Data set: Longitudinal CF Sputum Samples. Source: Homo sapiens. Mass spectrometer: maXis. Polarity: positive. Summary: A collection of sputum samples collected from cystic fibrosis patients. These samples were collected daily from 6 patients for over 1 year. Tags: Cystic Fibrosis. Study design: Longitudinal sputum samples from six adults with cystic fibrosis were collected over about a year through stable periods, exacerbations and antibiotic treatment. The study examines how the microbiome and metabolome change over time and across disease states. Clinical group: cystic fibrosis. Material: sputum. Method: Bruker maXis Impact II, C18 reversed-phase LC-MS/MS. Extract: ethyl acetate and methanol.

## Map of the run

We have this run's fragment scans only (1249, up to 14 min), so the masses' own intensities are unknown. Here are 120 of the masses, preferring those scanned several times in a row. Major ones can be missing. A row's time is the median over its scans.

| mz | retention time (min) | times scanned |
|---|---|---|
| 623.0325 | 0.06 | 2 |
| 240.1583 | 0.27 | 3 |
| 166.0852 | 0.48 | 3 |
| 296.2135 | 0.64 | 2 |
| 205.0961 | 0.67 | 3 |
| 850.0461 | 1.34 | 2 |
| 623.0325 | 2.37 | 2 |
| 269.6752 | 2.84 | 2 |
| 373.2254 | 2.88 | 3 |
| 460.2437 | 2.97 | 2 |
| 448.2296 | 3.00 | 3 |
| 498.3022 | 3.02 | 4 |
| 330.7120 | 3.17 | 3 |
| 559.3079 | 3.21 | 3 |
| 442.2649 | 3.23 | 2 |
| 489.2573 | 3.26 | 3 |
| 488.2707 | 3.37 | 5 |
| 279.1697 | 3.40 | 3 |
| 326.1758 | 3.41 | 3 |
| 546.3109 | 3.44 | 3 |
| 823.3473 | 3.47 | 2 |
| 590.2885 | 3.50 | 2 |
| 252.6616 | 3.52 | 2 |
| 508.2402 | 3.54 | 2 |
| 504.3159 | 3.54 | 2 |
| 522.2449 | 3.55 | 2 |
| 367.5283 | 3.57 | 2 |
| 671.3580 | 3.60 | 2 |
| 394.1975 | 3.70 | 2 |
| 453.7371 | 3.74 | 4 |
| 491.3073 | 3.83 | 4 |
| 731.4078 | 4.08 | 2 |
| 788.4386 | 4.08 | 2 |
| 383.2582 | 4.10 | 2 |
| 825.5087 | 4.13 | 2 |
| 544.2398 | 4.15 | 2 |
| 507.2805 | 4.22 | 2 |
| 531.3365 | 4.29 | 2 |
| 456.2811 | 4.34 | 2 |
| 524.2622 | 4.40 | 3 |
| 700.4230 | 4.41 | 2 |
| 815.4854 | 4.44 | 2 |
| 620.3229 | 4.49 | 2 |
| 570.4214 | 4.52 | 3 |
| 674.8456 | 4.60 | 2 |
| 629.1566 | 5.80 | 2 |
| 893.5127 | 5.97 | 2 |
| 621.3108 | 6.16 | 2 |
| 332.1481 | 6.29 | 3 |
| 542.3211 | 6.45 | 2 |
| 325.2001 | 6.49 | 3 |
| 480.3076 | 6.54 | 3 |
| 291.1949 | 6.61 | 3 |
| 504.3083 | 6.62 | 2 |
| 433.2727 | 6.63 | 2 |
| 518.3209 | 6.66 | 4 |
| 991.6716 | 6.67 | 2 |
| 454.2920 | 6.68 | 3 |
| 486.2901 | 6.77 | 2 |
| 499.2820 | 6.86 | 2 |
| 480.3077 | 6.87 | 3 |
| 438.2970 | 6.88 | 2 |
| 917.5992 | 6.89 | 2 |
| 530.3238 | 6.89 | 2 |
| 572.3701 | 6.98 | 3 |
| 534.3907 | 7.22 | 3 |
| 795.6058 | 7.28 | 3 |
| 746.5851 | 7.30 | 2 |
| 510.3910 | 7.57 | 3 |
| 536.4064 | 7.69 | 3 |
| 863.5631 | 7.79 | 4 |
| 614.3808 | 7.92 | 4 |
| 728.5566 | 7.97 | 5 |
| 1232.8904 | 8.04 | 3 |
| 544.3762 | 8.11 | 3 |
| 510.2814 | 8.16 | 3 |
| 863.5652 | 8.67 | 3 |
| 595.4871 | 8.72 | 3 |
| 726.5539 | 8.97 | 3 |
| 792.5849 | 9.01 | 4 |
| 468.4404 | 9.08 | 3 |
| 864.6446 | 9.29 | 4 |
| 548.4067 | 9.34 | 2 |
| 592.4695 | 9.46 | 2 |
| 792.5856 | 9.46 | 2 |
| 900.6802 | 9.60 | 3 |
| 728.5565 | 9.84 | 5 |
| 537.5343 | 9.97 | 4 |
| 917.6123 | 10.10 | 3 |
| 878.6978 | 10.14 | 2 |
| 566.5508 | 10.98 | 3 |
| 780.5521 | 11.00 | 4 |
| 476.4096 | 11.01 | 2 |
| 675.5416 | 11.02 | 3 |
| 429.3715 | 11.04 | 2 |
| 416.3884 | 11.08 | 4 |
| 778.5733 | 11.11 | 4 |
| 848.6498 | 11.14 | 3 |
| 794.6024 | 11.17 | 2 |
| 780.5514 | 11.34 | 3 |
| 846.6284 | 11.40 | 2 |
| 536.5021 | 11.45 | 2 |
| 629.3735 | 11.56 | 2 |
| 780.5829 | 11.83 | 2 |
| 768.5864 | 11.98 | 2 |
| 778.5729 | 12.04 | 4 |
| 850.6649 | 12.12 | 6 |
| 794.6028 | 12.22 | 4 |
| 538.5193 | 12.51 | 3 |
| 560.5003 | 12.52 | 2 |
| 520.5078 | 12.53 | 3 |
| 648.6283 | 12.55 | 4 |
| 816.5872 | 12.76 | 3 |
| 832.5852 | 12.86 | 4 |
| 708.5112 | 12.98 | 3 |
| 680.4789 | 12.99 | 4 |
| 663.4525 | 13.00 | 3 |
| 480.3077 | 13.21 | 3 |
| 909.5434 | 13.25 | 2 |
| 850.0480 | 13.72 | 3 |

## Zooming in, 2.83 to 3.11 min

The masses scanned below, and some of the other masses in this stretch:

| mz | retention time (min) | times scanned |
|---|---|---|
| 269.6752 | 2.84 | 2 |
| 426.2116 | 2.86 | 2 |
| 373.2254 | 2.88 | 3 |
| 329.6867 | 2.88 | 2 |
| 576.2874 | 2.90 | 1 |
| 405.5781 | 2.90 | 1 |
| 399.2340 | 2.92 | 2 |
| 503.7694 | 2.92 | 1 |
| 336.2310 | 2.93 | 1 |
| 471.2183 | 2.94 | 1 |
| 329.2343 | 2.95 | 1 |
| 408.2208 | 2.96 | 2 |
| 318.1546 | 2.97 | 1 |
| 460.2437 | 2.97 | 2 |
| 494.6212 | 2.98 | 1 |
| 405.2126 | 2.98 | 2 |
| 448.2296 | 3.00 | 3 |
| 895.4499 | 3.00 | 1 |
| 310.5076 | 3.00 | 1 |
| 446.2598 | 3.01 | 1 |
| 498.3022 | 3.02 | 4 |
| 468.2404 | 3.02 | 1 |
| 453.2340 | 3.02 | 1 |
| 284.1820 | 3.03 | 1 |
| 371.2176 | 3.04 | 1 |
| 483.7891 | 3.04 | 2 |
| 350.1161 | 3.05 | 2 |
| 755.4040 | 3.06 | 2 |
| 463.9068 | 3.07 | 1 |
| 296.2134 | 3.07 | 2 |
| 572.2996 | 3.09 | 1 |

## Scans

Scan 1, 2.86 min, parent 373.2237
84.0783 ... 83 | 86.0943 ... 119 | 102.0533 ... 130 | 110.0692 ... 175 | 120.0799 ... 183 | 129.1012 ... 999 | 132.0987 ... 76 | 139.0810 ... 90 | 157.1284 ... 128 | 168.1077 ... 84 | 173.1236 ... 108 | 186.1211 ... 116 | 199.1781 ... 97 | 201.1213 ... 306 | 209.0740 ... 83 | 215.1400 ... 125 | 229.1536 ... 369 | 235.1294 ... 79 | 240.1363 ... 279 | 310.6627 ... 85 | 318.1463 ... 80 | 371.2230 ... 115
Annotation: Fragments with one fitting formula: 129.1012 C6H13N2O+, 120.0799 C8H10N+. Often a marker: 120.0799 (phenylalanine immonium); isomers are possible.

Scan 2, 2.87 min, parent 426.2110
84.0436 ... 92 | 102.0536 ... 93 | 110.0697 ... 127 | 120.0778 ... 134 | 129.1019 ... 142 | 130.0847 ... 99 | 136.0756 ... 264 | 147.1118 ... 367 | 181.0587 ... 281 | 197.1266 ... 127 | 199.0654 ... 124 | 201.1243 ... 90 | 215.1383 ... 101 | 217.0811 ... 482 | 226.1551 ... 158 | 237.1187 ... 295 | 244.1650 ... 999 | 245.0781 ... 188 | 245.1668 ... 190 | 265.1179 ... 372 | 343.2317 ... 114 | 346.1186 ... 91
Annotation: Ion formula probably C22H28N5O4+. This scan alone may not settle the call.

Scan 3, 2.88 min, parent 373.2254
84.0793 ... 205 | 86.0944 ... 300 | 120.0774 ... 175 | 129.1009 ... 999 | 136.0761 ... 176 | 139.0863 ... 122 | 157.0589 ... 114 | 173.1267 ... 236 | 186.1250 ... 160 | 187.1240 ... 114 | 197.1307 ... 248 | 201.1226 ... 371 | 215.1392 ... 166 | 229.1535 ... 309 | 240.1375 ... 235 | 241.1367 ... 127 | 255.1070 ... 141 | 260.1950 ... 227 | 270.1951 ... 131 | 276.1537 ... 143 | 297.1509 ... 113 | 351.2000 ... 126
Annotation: Not annotated.

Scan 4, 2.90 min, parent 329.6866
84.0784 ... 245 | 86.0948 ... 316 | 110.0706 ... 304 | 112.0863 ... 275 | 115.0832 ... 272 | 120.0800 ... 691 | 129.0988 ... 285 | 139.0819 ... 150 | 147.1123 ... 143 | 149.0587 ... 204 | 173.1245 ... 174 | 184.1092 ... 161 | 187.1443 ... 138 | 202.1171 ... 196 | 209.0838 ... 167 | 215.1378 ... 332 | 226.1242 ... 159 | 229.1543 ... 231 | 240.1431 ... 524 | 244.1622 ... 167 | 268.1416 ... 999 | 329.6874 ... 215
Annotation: Fragments with one fitting formula: 120.0800 C8H10N+, 112.0863 C5H10N3+, 110.0706 C5H8N3+. Often a marker: 120.0800 (phenylalanine immonium), 110.0706 (histidine immonium); isomers are possible.

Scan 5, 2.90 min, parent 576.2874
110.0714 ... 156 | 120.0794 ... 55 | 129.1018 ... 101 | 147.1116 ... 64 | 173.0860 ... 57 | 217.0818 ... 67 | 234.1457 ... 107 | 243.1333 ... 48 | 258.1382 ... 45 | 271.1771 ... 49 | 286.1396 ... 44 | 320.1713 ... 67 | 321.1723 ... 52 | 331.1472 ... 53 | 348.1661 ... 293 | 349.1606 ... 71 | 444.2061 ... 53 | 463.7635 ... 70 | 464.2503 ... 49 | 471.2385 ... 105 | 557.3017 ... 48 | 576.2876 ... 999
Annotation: Fragments with one fitting formula: 147.1116 C6H15N2O2+, 129.1018 C6H13N2O+, 120.0794 C8H10N+. Often a marker: 120.0794 (phenylalanine immonium); isomers are possible.

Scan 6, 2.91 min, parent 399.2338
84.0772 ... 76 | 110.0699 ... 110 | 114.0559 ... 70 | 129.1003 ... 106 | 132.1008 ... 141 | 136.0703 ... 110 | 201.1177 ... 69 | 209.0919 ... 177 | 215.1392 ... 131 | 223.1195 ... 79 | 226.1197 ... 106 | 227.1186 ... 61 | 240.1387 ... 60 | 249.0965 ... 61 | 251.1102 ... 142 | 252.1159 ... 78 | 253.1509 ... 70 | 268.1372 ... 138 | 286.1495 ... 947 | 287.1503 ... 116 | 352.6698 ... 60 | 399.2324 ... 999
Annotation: Likely formula C17H30N6O5 ([M+H]+, ion C17H31N6O5+). This scan alone may not settle the call.

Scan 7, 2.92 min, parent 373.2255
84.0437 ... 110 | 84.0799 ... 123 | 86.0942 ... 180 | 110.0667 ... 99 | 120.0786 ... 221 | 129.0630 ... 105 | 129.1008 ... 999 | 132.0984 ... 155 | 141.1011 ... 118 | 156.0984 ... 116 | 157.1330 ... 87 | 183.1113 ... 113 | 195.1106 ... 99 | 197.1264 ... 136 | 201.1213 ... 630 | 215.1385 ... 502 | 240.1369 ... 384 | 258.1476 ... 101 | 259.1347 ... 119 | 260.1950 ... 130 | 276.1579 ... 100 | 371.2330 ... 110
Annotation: Fragments with one fitting formula: 157.1330 C8H17N2O+, 141.1011 C7H13N2O+, 84.0799 C5H10N+, 84.0437 C4H6NO+.

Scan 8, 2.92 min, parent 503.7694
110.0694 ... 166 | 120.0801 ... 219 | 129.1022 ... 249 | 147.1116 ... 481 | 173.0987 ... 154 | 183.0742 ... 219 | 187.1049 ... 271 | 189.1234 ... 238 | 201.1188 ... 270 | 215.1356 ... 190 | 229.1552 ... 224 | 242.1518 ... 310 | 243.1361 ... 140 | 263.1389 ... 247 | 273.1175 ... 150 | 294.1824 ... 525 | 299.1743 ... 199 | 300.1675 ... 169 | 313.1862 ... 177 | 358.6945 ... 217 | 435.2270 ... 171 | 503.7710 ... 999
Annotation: Fragments with one fitting formula: 147.1116 C6H15N2O2+, 120.0801 C8H10N+. Often a marker: 120.0801 (phenylalanine immonium); isomers are possible.

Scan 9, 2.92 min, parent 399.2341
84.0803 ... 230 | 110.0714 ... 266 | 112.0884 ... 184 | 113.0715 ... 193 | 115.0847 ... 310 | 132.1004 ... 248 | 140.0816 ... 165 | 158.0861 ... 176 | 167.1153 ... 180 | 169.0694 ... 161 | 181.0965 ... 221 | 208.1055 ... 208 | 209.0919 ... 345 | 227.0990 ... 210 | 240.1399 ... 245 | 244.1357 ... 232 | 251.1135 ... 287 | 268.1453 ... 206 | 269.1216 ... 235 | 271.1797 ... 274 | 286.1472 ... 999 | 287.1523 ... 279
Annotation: Ion formula probably C17H31N6O5+. This scan alone may not settle the call.

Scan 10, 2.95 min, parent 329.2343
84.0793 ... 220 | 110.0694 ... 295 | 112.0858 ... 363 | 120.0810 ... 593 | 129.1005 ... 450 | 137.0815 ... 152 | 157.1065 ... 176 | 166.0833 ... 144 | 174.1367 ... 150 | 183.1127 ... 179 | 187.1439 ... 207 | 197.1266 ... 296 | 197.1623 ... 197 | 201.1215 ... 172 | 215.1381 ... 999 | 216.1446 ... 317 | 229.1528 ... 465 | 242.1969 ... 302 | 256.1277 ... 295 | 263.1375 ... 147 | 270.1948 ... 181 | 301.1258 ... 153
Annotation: Fragments with one fitting formula: 137.0815 C6H9N4+, 112.0858 C5H10N3+.

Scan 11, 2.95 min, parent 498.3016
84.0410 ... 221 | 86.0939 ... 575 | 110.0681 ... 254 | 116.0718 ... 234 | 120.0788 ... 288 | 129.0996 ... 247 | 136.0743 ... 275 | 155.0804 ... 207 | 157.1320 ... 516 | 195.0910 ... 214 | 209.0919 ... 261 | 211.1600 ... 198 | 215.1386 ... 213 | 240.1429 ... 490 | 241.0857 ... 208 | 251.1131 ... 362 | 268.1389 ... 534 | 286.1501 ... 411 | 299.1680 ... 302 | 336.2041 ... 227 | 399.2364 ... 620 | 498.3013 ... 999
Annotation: Likely formula C22H39N7O6 ([M+H]+, ion C22H40N7O6+). This scan alone may not settle the call.
Ranked candidates for C22H39N7O6 [M+H]+:
  CC(C)CC(NC(=O)C(CCCNC(=N)N)NC(=O)C1CCC(=O)N1)C(=O)NC(C(=O)O)C(C)C (in silico) 0.10
  CCC(C)C(NC(=O)C(CCCNC(=N)N)NC(=O)C1CCC(=O)N1)C(=O)NC(C(=O)O)C(C)C (in silico) 0.04
  other 0.86

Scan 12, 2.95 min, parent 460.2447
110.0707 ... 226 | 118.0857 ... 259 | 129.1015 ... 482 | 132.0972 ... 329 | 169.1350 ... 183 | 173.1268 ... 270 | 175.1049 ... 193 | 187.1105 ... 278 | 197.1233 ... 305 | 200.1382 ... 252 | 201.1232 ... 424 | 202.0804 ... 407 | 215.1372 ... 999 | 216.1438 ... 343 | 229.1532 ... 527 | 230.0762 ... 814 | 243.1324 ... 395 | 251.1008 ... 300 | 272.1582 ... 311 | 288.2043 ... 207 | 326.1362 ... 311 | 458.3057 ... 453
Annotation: Fragments with one fitting formula: 129.1015 C6H13N2O+, 118.0857 C5H12NO2+, 110.0707 C5H8N3+. Often a marker: 110.0707 (histidine immonium); isomers are possible.

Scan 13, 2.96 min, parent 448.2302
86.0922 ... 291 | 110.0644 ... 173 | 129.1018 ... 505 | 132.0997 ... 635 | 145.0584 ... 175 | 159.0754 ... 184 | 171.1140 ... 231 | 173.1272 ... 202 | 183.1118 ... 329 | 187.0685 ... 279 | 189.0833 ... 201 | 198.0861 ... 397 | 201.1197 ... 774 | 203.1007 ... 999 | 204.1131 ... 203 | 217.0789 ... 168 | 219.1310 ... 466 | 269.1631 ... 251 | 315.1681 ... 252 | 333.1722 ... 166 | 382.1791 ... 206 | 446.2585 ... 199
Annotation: Fragments with one fitting formula: 173.1272 C8H17N2O2+, 159.0754 C6H11N2O3+, 129.1018 C6H13N2O+.

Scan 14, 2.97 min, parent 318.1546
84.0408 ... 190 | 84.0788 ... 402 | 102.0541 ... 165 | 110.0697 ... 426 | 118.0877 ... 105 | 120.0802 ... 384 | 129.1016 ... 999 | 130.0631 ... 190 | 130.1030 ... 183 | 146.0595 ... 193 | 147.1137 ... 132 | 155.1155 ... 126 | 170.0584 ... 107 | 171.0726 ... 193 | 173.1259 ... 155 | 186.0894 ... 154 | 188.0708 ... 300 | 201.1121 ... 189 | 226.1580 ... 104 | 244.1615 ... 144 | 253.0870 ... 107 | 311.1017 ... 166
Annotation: Ion formula probably C14H24NO7+. The call may need more than this one scan.

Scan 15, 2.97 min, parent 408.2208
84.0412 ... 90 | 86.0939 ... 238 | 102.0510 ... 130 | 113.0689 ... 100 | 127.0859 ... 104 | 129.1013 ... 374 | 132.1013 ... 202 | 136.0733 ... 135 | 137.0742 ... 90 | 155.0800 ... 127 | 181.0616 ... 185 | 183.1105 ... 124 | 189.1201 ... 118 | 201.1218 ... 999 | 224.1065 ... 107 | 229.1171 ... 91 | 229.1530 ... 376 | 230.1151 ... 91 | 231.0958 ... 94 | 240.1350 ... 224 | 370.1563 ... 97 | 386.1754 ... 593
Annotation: Fragments with one fitting formula: 132.1013 C6H14NO2+, 129.1013 C6H13N2O+, 127.0859 C6H11N2O+.

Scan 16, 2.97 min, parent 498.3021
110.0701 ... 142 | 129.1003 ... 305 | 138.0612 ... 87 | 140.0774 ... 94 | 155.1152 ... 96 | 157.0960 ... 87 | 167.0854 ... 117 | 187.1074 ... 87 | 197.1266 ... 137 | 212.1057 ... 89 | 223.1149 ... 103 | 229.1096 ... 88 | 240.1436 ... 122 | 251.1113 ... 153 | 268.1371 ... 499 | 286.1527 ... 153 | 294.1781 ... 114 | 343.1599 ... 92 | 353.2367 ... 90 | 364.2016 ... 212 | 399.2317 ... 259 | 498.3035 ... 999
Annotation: Fragments with one fitting formula: 157.0960 C7H13N2O2+, 110.0701 C5H8N3+. Often a marker: 110.0701 (histidine immonium); isomers are possible.

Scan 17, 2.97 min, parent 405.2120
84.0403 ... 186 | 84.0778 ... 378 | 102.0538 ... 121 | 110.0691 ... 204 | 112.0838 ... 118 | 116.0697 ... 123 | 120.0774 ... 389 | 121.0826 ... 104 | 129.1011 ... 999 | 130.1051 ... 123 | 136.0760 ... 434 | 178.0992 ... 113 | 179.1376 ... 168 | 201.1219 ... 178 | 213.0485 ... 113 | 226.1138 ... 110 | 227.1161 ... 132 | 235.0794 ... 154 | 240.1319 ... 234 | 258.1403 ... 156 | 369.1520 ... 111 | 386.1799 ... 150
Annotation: Assigned ions: 240.1319 C11H18N3O3+, 227.1161 C14H15N2O+, 201.1219 C9H17N2O3+, 179.1376 C7H19N2O3+, 129.1011 C6H13N2O+, 116.0697 C5H10NO2+. Ion formula probably C20H29N4O5+.

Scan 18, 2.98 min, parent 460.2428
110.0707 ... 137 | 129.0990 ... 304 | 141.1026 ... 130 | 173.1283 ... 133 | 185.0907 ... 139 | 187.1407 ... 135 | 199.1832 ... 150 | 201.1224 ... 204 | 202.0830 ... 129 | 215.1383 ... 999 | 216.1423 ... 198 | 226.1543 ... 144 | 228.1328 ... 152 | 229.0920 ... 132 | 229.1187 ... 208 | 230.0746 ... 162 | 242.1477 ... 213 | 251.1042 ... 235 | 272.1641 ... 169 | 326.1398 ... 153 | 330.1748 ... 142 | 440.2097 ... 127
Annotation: Fragments with one fitting formula: 110.0707 C5H8N3+.

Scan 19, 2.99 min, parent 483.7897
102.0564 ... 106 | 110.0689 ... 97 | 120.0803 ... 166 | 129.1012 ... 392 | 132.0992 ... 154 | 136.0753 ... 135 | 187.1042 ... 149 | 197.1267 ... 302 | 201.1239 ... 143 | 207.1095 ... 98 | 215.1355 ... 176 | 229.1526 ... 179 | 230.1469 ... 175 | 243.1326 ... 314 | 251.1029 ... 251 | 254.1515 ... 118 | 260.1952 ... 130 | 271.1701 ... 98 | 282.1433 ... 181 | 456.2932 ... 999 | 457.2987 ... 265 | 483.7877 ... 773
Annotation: Fragments with one fitting formula: 136.0753 C8H10NO+, 129.1012 C6H13N2O+, 120.0803 C8H10N+. Often a marker: 120.0803 (phenylalanine immonium); isomers are possible.

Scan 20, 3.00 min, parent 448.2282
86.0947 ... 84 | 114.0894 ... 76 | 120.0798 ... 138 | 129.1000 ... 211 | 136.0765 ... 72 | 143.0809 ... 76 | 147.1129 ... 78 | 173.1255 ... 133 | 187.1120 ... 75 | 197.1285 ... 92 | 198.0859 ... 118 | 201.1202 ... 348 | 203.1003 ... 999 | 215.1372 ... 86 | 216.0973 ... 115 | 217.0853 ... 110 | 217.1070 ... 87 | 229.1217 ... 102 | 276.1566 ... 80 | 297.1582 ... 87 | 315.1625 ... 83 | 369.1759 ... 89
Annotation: Fragments with one fitting formula: 143.0809 C6H11N2O2+, 120.0798 C8H10N+.

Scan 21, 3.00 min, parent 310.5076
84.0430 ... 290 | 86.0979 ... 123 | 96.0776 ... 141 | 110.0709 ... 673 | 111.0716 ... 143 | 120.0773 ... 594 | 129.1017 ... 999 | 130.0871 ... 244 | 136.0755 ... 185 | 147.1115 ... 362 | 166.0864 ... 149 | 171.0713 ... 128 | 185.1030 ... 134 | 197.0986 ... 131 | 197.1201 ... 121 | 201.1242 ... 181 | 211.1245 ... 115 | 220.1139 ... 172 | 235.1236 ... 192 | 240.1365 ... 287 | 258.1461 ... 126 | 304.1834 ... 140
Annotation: No annotation.

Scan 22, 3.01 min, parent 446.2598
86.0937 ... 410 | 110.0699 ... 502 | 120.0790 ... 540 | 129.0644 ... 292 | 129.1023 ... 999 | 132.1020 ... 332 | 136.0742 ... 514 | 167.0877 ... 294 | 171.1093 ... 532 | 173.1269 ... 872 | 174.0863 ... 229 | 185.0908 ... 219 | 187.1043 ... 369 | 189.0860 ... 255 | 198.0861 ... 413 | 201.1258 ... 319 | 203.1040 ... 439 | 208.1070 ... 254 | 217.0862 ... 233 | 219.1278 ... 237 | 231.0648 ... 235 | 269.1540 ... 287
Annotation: Fragments with one fitting formula: 174.0863 C6H12N3O3+, 129.0644 C5H9N2O2+, 110.0699 C5H8N3+. Often a marker: 110.0699 (histidine immonium); isomers are possible.

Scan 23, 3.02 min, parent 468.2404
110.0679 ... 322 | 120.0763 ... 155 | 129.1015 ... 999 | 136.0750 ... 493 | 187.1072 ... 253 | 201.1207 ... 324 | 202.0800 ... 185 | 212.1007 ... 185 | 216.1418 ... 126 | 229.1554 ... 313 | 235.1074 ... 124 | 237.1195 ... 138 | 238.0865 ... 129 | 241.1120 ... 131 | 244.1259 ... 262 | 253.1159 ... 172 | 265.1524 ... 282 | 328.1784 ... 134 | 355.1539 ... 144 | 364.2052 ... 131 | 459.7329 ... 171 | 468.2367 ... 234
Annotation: Fragments with one fitting formula: 136.0750 C8H10NO+, 129.1015 C6H13N2O+. Often a marker: 136.0750 (tyrosine immonium); isomers are possible.

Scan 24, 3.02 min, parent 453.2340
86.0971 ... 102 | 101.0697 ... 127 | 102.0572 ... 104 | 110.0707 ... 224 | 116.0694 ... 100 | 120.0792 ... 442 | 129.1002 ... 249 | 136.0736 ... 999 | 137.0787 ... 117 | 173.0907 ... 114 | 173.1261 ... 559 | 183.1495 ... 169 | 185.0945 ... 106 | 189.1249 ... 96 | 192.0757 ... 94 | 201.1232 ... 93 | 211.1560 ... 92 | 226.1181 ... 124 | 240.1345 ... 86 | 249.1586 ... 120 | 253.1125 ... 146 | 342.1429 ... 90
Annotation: Fragment formulas: 253.1125 C7H17N4O6+, 249.1586 C14H21N2O2+, 173.0907 C7H13N2O3+, 120.0792 C8H10N+, 110.0707 C5H8N3+, 101.0697 C4H9N2O+. Ion formula probably C21H33N4O7+.
Ranked candidates for C21H32N4O7 [M+H]+:
  CC(C)CC(NC(=O)C(N)CO)C(=O)NC(Cc1ccc(O)cc1)C(=O)NC(C)C(=O)O 0.25
  other 0.75

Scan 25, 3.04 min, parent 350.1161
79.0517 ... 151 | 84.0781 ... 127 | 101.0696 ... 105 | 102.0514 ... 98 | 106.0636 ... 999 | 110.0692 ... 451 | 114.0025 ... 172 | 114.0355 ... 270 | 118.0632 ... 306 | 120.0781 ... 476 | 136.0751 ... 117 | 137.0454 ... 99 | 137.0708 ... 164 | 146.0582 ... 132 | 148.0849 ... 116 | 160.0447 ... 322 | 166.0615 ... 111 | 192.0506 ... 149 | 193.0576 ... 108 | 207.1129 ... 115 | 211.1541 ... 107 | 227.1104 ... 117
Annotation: Fragment formulas: 137.0708 C7H9N2O+, 114.0355 C5H8NS+, 106.0636 C7H8N+. Tentatively Ampicillin, CC1(C)SC2C(NC(=O)C(N)c3ccccc3)C(=O)N2C1C(=O)O or a related isomer (C16H19N3O4S, [M+H]+).

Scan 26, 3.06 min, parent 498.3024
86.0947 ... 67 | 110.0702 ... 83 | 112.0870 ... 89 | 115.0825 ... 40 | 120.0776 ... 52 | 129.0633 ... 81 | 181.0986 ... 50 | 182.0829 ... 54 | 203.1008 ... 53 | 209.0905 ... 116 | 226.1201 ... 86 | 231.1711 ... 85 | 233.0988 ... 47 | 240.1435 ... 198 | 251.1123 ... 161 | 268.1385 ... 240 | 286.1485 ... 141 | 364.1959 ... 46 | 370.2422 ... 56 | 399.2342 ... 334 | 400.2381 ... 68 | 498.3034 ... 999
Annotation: Fragments with one fitting formula: 110.0702 C5H8N3+. Often a marker: 110.0702 (histidine immonium); isomers are possible.

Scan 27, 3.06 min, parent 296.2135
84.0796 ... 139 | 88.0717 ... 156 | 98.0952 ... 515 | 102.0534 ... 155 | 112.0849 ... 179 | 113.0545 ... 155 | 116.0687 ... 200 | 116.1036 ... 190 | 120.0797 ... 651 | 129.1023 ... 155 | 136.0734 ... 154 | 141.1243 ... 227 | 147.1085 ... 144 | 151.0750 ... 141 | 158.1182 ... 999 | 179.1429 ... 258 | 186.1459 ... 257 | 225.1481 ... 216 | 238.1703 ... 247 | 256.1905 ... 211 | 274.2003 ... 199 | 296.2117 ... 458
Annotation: Fragments with one fitting formula: 120.0797 C8H10N+, 98.0952 C6H12N+, 84.0796 C5H10N+. Often a marker: 120.0797 (phenylalanine immonium); isomers are possible.

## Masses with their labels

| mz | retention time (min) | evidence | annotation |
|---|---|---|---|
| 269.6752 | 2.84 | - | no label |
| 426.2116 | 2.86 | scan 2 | tentatively C22H28N5O4+ |
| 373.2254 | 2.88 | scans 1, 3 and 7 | no label |
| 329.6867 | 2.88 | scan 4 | no label |
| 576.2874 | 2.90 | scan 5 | no label |
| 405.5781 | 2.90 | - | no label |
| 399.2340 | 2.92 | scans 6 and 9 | probably C17H30N6O5 [M+H]+ |
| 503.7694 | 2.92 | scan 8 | no label |
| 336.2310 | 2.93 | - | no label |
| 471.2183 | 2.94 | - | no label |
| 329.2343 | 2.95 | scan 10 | no label |
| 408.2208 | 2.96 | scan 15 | no label |
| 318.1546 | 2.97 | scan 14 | tentatively C14H24NO7+ |
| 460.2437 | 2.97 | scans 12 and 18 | no label |
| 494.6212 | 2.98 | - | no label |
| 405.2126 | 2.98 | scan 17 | tentatively C20H29N4O5+ |
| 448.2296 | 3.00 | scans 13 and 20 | no label |
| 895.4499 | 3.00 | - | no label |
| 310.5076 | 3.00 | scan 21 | no label |
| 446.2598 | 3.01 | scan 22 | no label |
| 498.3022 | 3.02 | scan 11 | probably C22H39N7O6 [M+H]+ |
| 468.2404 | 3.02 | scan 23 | no label |
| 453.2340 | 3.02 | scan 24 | tentatively C21H33N4O7+ |
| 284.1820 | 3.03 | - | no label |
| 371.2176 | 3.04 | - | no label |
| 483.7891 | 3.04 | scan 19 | no label |
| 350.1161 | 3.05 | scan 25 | tentatively Ampicillin or an isomer, C16H19N3O4S [M+H]+ |
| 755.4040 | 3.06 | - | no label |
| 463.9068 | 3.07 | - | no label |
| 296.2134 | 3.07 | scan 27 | no label |
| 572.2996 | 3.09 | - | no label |